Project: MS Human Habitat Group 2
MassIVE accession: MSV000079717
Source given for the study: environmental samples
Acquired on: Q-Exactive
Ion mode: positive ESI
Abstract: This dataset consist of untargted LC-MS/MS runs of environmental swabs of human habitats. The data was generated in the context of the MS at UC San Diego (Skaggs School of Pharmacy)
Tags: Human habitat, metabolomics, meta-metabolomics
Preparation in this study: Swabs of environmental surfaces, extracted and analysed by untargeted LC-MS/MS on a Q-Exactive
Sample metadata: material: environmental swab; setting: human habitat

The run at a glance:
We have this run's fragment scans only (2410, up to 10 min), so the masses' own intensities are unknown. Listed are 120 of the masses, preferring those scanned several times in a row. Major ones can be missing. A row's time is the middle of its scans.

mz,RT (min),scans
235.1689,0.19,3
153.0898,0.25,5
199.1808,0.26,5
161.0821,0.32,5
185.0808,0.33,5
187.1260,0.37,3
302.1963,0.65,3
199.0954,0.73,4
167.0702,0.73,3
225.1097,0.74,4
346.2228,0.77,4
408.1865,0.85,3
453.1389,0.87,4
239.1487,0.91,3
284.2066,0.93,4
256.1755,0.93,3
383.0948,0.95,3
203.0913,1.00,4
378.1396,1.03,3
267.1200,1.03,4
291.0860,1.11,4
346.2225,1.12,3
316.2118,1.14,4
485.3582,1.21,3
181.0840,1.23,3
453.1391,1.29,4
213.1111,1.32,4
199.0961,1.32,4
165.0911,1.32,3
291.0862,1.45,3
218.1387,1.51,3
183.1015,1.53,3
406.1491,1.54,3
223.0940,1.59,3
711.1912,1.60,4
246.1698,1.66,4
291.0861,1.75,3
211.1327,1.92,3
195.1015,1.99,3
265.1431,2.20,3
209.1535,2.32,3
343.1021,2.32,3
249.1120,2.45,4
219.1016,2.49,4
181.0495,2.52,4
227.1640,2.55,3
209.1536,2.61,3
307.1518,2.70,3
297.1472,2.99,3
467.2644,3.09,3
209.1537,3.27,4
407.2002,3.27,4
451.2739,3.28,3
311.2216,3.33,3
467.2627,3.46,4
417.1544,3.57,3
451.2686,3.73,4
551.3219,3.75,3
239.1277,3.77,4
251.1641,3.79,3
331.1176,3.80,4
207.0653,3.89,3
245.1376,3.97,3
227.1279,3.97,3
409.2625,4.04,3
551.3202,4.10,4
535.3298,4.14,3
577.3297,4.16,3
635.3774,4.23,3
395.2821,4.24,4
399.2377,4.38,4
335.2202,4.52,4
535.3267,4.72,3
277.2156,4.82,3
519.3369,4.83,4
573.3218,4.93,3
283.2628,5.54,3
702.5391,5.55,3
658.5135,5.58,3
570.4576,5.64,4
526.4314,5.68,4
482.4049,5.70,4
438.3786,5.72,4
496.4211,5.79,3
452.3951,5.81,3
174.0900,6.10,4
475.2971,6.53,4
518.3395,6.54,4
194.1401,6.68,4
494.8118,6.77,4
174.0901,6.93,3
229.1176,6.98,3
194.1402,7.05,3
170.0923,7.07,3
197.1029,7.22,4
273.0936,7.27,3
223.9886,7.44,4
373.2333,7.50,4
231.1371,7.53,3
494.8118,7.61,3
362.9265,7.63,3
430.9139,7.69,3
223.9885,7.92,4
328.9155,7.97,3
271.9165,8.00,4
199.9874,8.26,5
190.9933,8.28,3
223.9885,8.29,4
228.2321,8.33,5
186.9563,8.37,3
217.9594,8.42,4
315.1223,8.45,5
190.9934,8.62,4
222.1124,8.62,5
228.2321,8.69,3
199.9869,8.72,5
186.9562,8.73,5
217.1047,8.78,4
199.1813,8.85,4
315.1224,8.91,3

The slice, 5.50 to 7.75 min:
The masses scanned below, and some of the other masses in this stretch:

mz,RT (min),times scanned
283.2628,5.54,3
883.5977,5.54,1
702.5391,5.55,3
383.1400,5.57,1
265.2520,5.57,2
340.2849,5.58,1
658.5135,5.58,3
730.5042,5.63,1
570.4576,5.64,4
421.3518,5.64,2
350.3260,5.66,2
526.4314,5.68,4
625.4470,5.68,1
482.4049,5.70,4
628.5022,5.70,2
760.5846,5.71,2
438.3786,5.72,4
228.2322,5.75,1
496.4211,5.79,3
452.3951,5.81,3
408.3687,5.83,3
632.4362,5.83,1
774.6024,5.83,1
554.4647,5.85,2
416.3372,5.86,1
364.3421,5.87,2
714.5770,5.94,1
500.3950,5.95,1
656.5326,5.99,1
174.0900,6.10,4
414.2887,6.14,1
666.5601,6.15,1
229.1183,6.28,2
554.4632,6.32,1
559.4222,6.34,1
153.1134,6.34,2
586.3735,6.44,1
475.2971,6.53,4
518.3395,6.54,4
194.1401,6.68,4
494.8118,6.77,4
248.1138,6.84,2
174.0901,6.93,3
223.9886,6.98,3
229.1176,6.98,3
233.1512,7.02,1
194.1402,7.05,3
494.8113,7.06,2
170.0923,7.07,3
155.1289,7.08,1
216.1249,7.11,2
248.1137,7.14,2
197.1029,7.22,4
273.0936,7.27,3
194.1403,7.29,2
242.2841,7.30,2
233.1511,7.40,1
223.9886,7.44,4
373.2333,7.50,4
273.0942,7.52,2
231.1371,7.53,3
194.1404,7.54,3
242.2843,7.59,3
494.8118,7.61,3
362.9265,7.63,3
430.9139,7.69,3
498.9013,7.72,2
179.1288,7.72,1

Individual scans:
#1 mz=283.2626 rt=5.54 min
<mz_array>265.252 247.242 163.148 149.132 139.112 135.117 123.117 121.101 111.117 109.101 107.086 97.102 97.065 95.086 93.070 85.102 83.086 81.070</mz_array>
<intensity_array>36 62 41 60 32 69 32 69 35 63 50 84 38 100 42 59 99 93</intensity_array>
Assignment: Level 3: C18H34O2 | [M+H]+ | FA 18:1 or isomer.
Peaks: 265.252: C18H33O+ (H2O lost); 247.242: C18H31+ (2 H2O lost); 149.132: C11H17+; 139.112: C9H15O+; 135.117: C10H15+; 123.117: C9H15+; 111.117: C8H15+; 109.101: C8H13+; 107.086: C8H11+; 97.102: C7H13+; 97.065: C6H9O+; 95.086: C7H11+; 93.070: C7H9+; 85.102: C6H13+; 83.086: C6H11+; 81.070: C6H9+

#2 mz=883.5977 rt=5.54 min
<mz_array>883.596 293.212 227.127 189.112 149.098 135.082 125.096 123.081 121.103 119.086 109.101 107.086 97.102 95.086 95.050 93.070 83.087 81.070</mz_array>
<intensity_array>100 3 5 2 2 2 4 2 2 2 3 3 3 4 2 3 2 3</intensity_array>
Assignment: [M+Na]+ of C43H88O16; a weak lead is CCCCCCCCCCCCCOCCOCCOCCOCCOCCOCCOCCOCCOCCOCCOCCOCCOCCOCCOCCO or something close to it. Estimated probability 0.51. Class: Organooxygen compounds. This ion alone may not settle the call.
Peaks: 883.596: precursor; 293.212: C18H29O3+; 227.127: C12H19O4+; 189.112: C9H17O4+; 119.086: C9H11+; 109.101: C8H13+; 107.086: C8H11+; 97.102: C7H13+; 95.086: C7H11+; 95.050: C6H7O+; 93.070: C7H9+; 81.070: C6H9+

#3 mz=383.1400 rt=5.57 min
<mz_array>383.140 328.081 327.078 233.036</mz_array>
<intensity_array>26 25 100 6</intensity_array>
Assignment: Likely formula C22H23O4P ([M+H]+, ion C22H24O4P+). Estimated probability 0.99.
Structure candidates for C22H23O4P [M+H]+, most likely first: (2-tert-butylphenyl) diphenyl phosphate, CC(C)(C)c1ccccc1OP(=O)(Oc1ccccc1)Oc1ccccc1: 0.33; (4-tert-butylphenyl) diphenyl phosphate, CC(C)(C)c1ccc(OP(=O)(Oc2ccccc2)Oc2ccccc2)cc1: 0.14; (4-butan-2-ylphenyl) diphenyl phosphate, CCC(C)c1ccc(OP(=O)(Oc2ccccc2)Oc2ccccc2)cc1: 0.06; bis(2-ethylphenyl) phenyl phosphate, CCc1ccccc1OP(=O)(Oc1ccccc1)Oc1ccccc1CC: 0.03; something else: 0.44
Peaks: 383.140: precursor; 327.078: C18H16O4P+ (C4H8 lost); 233.036: C12H10O3P+

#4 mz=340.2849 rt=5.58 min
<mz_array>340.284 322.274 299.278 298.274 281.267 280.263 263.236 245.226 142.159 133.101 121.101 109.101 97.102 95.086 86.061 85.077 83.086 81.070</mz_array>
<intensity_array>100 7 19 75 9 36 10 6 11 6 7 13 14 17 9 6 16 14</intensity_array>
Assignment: Likely formula C20H37NO3 ([M+H]+, ion C20H38NO3+). Estimated probability 0.78. Class: Fatty Acyls.
Peaks: 340.284: precursor; 322.274: C20H36NO2+ (H2O lost); 298.274: C18H36NO2+ (C2H2O lost); 280.263: C18H34NO+ (C2H4O2 lost); 263.236: C18H31O+ (C2H7NO2 lost); 245.226: C18H29+; 142.159: C9H20N+; 133.101: C10H13+; 109.101: C8H13+; 97.102: C7H13+; 95.086: C7H11+; 86.061: C4H8NO+; 83.086: C6H11+; 81.070: C6H9+

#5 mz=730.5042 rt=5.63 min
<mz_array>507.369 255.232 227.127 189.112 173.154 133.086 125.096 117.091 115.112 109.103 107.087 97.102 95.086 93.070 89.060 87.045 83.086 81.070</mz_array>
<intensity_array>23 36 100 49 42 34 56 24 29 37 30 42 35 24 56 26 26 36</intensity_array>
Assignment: Fragments with one fitting formula: 133.086 C6H13O3+, 117.091 C6H13O2+, 115.112 C7H15O+, 97.102 C7H13+, 95.086 C7H11+, 93.070 C7H9+, 89.060 C4H9O2+, 87.045 C4H7O2+, 83.086 C6H11+, 81.070 C6H9+. Formula: undetermined. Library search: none.

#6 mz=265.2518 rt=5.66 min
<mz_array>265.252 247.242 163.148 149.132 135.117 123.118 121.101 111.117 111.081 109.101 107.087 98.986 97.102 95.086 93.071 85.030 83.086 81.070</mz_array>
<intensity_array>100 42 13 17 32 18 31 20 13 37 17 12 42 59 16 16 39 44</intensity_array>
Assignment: Comes out with scan 1, and the two masses fit one molecule, C18H34O2, as [M+H]+ there and [M+H-H2O]+ here. The ion is then C18H33O+.
Peaks: 265.252: precursor; 247.242: C18H31+ (H2O lost); 163.148: C12H19+; 149.132: C11H17+; 135.117: C10H15+; 111.117: C8H15+; 111.081: C7H11O+; 109.101: C8H13+; 97.102: C7H13+; 95.086: C7H11+; 83.086: C6H11+; 81.070: C6H9+

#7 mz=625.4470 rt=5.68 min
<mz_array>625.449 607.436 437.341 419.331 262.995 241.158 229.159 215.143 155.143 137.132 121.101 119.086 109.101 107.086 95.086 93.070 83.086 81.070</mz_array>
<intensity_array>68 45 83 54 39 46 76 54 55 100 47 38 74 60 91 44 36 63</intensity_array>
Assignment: C39H61O6+ fits the precursor's mass; [M+H]+ of C39H60O6. Structure not assigned.
Peaks: 625.449: precursor; 607.436: C39H59O5+ (H2O lost); 437.341: C30H45O2+; 419.331: C30H43O+; 241.158: C17H21O+; 229.159: C16H21O+; 215.143: C15H19O+; 155.143: C10H19O+; 137.132: C10H17+; 119.086: C9H11+; 109.101: C8H13+; 107.086: C8H11+; 95.086: C7H11+; 93.070: C7H9+; 83.086: C6H11+; 81.070: C6H9+

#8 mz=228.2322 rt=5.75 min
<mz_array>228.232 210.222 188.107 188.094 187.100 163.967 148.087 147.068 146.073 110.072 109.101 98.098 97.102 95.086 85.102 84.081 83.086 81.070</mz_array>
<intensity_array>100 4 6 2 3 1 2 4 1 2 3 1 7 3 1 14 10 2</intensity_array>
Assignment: Likely formula C14H29NO ([M+H]+, ion C14H30NO+). Estimated probability 0.96.
Structure candidates for C14H29NO [M+H]+, most likely first: N-tetradecylidenehydroxylamine, CCCCCCCCCCCCCC=NO: 0.19; something else: 0.81
Peaks: 228.232: precursor; 210.222: C14H28N+ (H2O lost); 109.101: C8H13+; 97.102: C7H13+; 95.086: C7H11+; 84.081: C5H10N+; 83.086: C6H11+; 81.070: C6H9+

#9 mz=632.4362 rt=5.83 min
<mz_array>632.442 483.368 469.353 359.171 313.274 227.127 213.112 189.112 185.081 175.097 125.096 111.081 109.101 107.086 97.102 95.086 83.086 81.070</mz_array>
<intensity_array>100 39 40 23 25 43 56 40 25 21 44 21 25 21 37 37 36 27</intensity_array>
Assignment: Best ion formula, uncertain: C33H62NO10+.
Peaks: 632.442: precursor; 483.368: C28H51O6+; 469.353: C27H49O6+; 359.171: C17H27O8+; 313.274: C19H37O3+; 227.127: C12H19O4+; 213.112: C11H17O4+; 189.112: C9H17O4+; 185.081: C9H13O4+; 175.097: C8H15O4+; 111.081: C7H11O+; 109.101: C8H13+; 107.086: C8H11+; 97.102: C7H13+; 95.086: C7H11+; 83.086: C6H11+; 81.070: C6H9+

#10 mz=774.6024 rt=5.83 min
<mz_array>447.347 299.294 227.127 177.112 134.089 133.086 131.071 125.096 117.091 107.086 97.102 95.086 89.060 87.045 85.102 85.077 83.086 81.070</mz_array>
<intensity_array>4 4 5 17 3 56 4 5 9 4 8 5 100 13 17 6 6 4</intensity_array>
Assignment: Fragments with one fitting formula: 117.091 C6H13O2+, 97.102 C7H13+, 95.086 C7H11+, 89.060 C4H9O2+, 87.045 C4H7O2+, 85.102 C6H13+, 85.077 C4H9N2+, 83.086 C6H11+. Formula: undetermined. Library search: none.

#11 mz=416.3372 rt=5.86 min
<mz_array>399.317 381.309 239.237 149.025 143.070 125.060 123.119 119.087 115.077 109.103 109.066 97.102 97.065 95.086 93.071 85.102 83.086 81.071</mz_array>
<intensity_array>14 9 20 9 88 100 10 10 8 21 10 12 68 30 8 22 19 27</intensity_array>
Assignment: Likely formula C23H42O5 ([M+NH4]+, ion C23H46NO5+). Estimated probability 0.97.
Peaks: 239.237: C16H31O+; 143.070: C7H11O3+; 125.060: C7H9O2+; 97.102: C7H13+; 97.065: C6H9O+; 95.086: C7H11+; 85.102: C6H13+; 83.086: C6H11+; 81.071: C6H9+

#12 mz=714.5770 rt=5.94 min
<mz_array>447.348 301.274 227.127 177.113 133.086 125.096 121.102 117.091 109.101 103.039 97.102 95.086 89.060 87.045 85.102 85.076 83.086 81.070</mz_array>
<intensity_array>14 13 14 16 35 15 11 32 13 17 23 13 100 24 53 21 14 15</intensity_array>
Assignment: Fragments with one fitting formula: 117.091 C6H13O2+, 109.101 C8H13+, 103.039 C4H7O3+, 97.102 C7H13+, 95.086 C7H11+, 89.060 C4H9O2+, 87.045 C4H7O2+, 85.102 C6H13+, 85.076 C4H9N2+, 83.086 C6H11+, 81.070 C6H9+. Formula: undetermined. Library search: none.

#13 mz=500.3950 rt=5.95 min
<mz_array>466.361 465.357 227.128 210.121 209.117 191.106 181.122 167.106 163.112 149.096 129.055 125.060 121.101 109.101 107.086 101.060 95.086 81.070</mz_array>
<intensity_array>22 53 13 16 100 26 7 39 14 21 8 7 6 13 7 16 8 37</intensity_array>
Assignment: Likely formula C28H50O6 ([M+NH4]+, ion C28H54NO6+). Estimated probability 0.98.
Peaks: 465.357: C28H49O5+ (H2O + NH3 lost); 227.128: C12H19O4+; 209.117: C12H17O3+; 191.106: C12H15O2+; 181.122: C11H17O2+; 167.106: C10H15O2+; 163.112: C11H15O+; 149.096: C10H13O+; 129.055: C6H9O3+; 125.060: C7H9O2+; 109.101: C8H13+; 107.086: C8H11+; 101.060: C5H9O2+; 95.086: C7H11+; 81.070: C6H9+

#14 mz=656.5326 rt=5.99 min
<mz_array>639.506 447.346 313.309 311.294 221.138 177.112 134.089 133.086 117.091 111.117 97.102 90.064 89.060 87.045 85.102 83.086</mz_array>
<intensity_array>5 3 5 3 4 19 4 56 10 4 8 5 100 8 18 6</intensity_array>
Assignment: Level 3: related to the [M+NH4]+ ion of Polidocanol, CCCCCCCCCCCCOCCOCCOCCOCCOCCOCCOCCOCCOCCO, with +C4H8 (+56.0626 Da). Formula C34H70O10, [M+NH4]+. Reads as C4H8 more (longer chain). The formula is firmer than the structure.
Peaks: 639.506: C34H71O10+ (NH3 lost); 313.309: C20H41O2+; 117.091: C6H13O2+; 111.117: C8H15+; 97.102: C7H13+; 87.045: C4H7O2+; 85.102: C6H13+; 83.086: C6H11+

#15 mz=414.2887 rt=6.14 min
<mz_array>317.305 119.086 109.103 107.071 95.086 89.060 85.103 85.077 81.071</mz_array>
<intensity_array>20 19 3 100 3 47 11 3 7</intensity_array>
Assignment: [M+NH4]+ of C19H40O6S; a weak lead is 2-(2-pentadecoxyethoxy)ethyl hydrogen sulfate, CCCCCCCCCCCCCCCOCCOCCOS(=O)(=O)O or something close to it. Estimated probability 0.66. Class: Organic sulfuric acids and derivatives.
Peaks: 317.305: C19H41O3+ (H3NO3S lost); 119.086: C9H11+; 107.071: C4H11O3+; 89.060: C4H9O2+; 81.071: C6H9+

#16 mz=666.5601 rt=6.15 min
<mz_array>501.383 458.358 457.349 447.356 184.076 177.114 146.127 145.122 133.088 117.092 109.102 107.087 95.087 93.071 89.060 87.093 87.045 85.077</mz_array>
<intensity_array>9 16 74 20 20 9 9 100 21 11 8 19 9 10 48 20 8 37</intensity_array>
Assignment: Fragments with one fitting formula: 117.092 C6H13O2+, 89.060 C4H9O2+, 85.077 C4H9N2+. Formula: undetermined. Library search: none.

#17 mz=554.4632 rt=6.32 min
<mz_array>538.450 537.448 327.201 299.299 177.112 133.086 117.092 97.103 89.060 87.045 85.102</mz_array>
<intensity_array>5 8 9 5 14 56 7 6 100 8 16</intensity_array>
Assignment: Likely formula C29H60O8 ([M+NH4]+, ion C29H64NO8+). Estimated probability 0.98. Class: Organooxygen compounds.
Structure candidates for C29H60O8 [M+NH4]+, most likely first: CCCCCCCCCCCCCCCOCCOCCOCCOCCOCCOCCOCCO: 0.48; something else: 0.52
Peaks: 327.201: C14H31O8+; 85.102: C6H13+

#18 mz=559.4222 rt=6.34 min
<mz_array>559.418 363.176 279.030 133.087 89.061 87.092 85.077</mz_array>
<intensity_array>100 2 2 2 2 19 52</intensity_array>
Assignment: Fragments with one fitting formula: 87.092 C4H11N2+, 85.077 C4H9N2+. Formula: undetermined. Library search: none.

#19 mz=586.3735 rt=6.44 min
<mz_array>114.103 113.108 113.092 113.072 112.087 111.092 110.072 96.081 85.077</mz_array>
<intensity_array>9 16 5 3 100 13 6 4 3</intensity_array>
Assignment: Best formula C33H46F3N5O as [M+H]+; not identified further.
Peaks: 114.103: C5H12N3+; 113.108: C6H13N2+; 112.087: C5H10N3+; 111.092: C6H11N2+

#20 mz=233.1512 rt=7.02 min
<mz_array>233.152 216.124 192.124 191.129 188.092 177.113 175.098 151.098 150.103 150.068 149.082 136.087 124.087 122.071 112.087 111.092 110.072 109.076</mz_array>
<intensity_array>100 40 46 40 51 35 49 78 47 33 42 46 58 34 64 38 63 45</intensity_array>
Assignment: Composition C11H17N6+; not identified further. This ion alone may not settle the call. Estimated probability 0.93.
Peaks: 233.152: precursor; 216.124: C11H14N5+ (NH3 lost); 192.124: C9H14N5+ (C2H3N lost); 191.129: C10H15N4+ (CH2N2 lost); 175.098: C9H11N4+ (C2H6N2 lost); 151.098: C7H11N4+ (C4H6N2 lost); 150.103: C8H12N3+ (C3H5N3 lost); 149.082: C7H9N4+ (C4H8N2 lost); 136.087: C7H10N3+ (C4H7N3 lost); 124.087: C6H10N3+; 122.071: C6H8N3+; 112.087: C5H10N3+; 111.092: C6H11N2+; 110.072: C5H8N3+; 109.076: C6H9N2+

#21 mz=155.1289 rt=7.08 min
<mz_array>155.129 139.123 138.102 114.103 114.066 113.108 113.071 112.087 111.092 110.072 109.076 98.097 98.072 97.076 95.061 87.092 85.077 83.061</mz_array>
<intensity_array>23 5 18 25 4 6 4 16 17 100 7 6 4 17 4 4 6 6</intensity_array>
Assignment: Likely formula C7H14N4 ([M+H]+, ion C7H15N4+). Estimated probability 0.70.
Peaks: 155.129: precursor; 138.102: C7H12N3+ (NH3 lost); 114.103: C5H12N3+ (C2H3N lost); 113.108: C6H13N2+ (CH2N2 lost); 112.087: C5H10N3+ (C2H5N lost); 111.092: C6H11N2+ (CH4N2 lost); 110.072: C5H8N3+ (C2H7N lost); 109.076: C6H9N2+ (CH6N2 lost); 98.097: C6H12N+ (CH3N3 lost); 97.076: C5H9N2+ (C2H6N2 lost); 95.061: C5H7N2+ (C2H8N2 lost); 87.092: C4H11N2+ (C3H4N2 lost); 85.077: C4H9N2+ (C3H6N2 lost); 83.061: C4H7N2+ (C3H8N2 lost)

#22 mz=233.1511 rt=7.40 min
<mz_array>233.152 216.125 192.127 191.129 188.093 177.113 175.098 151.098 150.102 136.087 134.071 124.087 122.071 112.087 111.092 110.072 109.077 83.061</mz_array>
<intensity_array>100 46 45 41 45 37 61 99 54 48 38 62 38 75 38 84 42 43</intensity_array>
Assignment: Composition C11H17N6+; not identified further. This ion alone may not settle the call. Estimated probability 0.94.
Peaks: 233.152: precursor; 216.125: C11H14N5+ (NH3 lost); 191.129: C10H15N4+ (CH2N2 lost); 188.093: C9H10N5+ (C2H7N lost); 175.098: C9H11N4+ (C2H6N2 lost); 151.098: C7H11N4+ (C4H6N2 lost); 150.102: C8H12N3+ (C3H5N3 lost); 136.087: C7H10N3+ (C4H7N3 lost); 134.071: C7H8N3+ (C4H9N3 lost); 124.087: C6H10N3+; 122.071: C6H8N3+; 112.087: C5H10N3+; 111.092: C6H11N2+; 110.072: C5H8N3+; 83.061: C4H7N2+

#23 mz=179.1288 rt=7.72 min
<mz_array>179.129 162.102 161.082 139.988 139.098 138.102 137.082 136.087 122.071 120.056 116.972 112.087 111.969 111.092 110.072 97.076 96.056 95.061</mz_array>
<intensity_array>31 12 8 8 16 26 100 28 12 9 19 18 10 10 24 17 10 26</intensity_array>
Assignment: Composition C9H15N4+; not identified further. Estimated probability 1.00.
Peaks: 179.129: precursor; 162.102: C9H12N3+ (NH3 lost); 139.098: C6H11N4+ (C3H4 lost); 138.102: C7H12N3+ (C2H3N lost); 137.082: C6H9N4+ (C3H6 lost); 136.087: C7H10N3+ (C2H5N lost); 122.071: C6H8N3+ (C3H7N lost); 120.056: C6H6N3+ (C3H9N lost); 112.087: C5H10N3+ (C4H5N lost); 111.092: C6H11N2+ (C3H4N2 lost); 110.072: C5H8N3+ (C4H7N lost); 97.076: C5H9N2+ (C4H6N2 lost); 96.056: C4H6N3+ (C5H9N lost); 95.061: C5H7N2+ (C4H8N2 lost)

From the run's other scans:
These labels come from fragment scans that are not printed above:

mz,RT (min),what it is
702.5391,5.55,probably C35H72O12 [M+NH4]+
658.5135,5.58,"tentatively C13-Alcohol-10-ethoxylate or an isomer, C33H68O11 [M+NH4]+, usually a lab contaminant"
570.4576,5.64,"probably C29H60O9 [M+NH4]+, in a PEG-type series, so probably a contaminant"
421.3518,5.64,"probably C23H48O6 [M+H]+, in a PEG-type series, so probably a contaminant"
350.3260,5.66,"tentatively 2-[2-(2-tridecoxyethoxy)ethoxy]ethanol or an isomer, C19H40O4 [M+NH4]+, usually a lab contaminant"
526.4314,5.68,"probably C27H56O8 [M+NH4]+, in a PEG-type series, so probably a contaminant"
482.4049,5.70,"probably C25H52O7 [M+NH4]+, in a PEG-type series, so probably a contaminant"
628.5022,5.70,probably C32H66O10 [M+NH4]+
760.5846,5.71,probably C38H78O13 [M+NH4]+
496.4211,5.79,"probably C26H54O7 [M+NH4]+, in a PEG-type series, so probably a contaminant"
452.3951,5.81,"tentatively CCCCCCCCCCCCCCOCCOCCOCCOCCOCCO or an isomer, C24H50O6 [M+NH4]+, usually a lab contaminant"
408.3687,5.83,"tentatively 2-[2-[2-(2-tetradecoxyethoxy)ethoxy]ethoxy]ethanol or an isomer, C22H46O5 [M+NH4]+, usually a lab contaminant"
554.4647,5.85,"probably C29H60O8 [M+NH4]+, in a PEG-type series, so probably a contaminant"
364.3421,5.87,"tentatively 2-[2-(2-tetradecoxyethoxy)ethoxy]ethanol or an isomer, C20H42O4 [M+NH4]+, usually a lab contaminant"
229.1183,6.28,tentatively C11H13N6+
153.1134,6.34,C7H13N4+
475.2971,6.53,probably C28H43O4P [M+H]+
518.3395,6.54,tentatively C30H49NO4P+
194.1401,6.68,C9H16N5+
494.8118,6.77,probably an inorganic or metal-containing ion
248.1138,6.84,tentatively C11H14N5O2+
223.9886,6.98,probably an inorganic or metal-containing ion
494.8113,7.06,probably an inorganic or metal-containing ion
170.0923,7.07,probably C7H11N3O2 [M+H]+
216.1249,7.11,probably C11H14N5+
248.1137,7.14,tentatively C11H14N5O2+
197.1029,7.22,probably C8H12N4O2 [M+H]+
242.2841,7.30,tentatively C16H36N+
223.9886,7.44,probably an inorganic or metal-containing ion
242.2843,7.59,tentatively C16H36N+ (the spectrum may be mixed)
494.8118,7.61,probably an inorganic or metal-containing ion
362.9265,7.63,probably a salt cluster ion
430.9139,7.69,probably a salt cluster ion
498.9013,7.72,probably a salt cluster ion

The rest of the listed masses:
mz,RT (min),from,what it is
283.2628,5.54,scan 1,"tentatively FA 18:1 or an isomer, C18H34O2 [M+H]+"
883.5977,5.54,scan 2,"tentatively CCCCCCCCCCCCCOCCOCCOCCOCCOCCOCCOCCOCCOCCOCCOCCOCCOCCOCCOCCO or an isomer, C43H88O16 [M+Na]+, usually a lab contaminant"
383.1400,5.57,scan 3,probably C22H23O4P [M+H]+
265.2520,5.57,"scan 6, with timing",probably [M+H-H2O]+ of the molecule that gives 283.2628 (tentatively FA 18:1 or an isomer)
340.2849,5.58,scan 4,probably C20H37NO3 [M+H]+
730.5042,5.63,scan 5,unassigned
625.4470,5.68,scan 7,probably C39H60O6 [M+H]+
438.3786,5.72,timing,"probably [M+NH4]+ of the molecule that gives 421.3518 (C23H48O6), in a PEG-type series, so probably a contaminant"
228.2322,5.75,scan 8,probably C14H29NO [M+H]+
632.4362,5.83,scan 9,tentatively C33H62NO10+
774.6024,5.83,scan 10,unassigned
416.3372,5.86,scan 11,probably C23H42O5 [M+NH4]+
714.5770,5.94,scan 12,unassigned
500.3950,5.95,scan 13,probably C28H50O6 [M+NH4]+
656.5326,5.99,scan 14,"probably C34H70O10 [M+NH4]+, in a PEG-type series, so probably a contaminant"
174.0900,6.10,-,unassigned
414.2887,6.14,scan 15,"tentatively 2-(2-pentadecoxyethoxy)ethyl hydrogen sulfate or an isomer, C19H40O6S [M+NH4]+, usually a lab contaminant"
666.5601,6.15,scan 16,unassigned
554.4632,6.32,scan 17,"probably C29H60O8 [M+NH4]+, in a PEG-type series, so probably a contaminant"
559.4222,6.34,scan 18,unassigned
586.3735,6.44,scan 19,probably C33H46F3N5O [M+H]+
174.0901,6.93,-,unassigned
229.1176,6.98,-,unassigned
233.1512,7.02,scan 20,probably C11H17N6+
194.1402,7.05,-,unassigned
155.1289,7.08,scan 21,probably C7H14N4 [M+H]+
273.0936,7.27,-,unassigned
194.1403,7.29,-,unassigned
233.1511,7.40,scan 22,probably C11H17N6+
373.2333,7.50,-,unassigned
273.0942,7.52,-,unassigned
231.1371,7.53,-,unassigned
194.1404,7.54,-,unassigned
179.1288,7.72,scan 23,C9H15N4+

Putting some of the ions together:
- At 5.54 min, 2 masses probably come from one molecule, tentatively FA 18:1 or an isomer (C18H34O2): 283.2628 [M+H]+ and 265.2520 [M+H-H2O]+.
- At 5.64 min, 2 masses probably come from one molecule, C23H48O6, in a PEG-type series, so probably a contaminant: 421.3518 [M+H]+ and 438.3786 [M+NH4]+.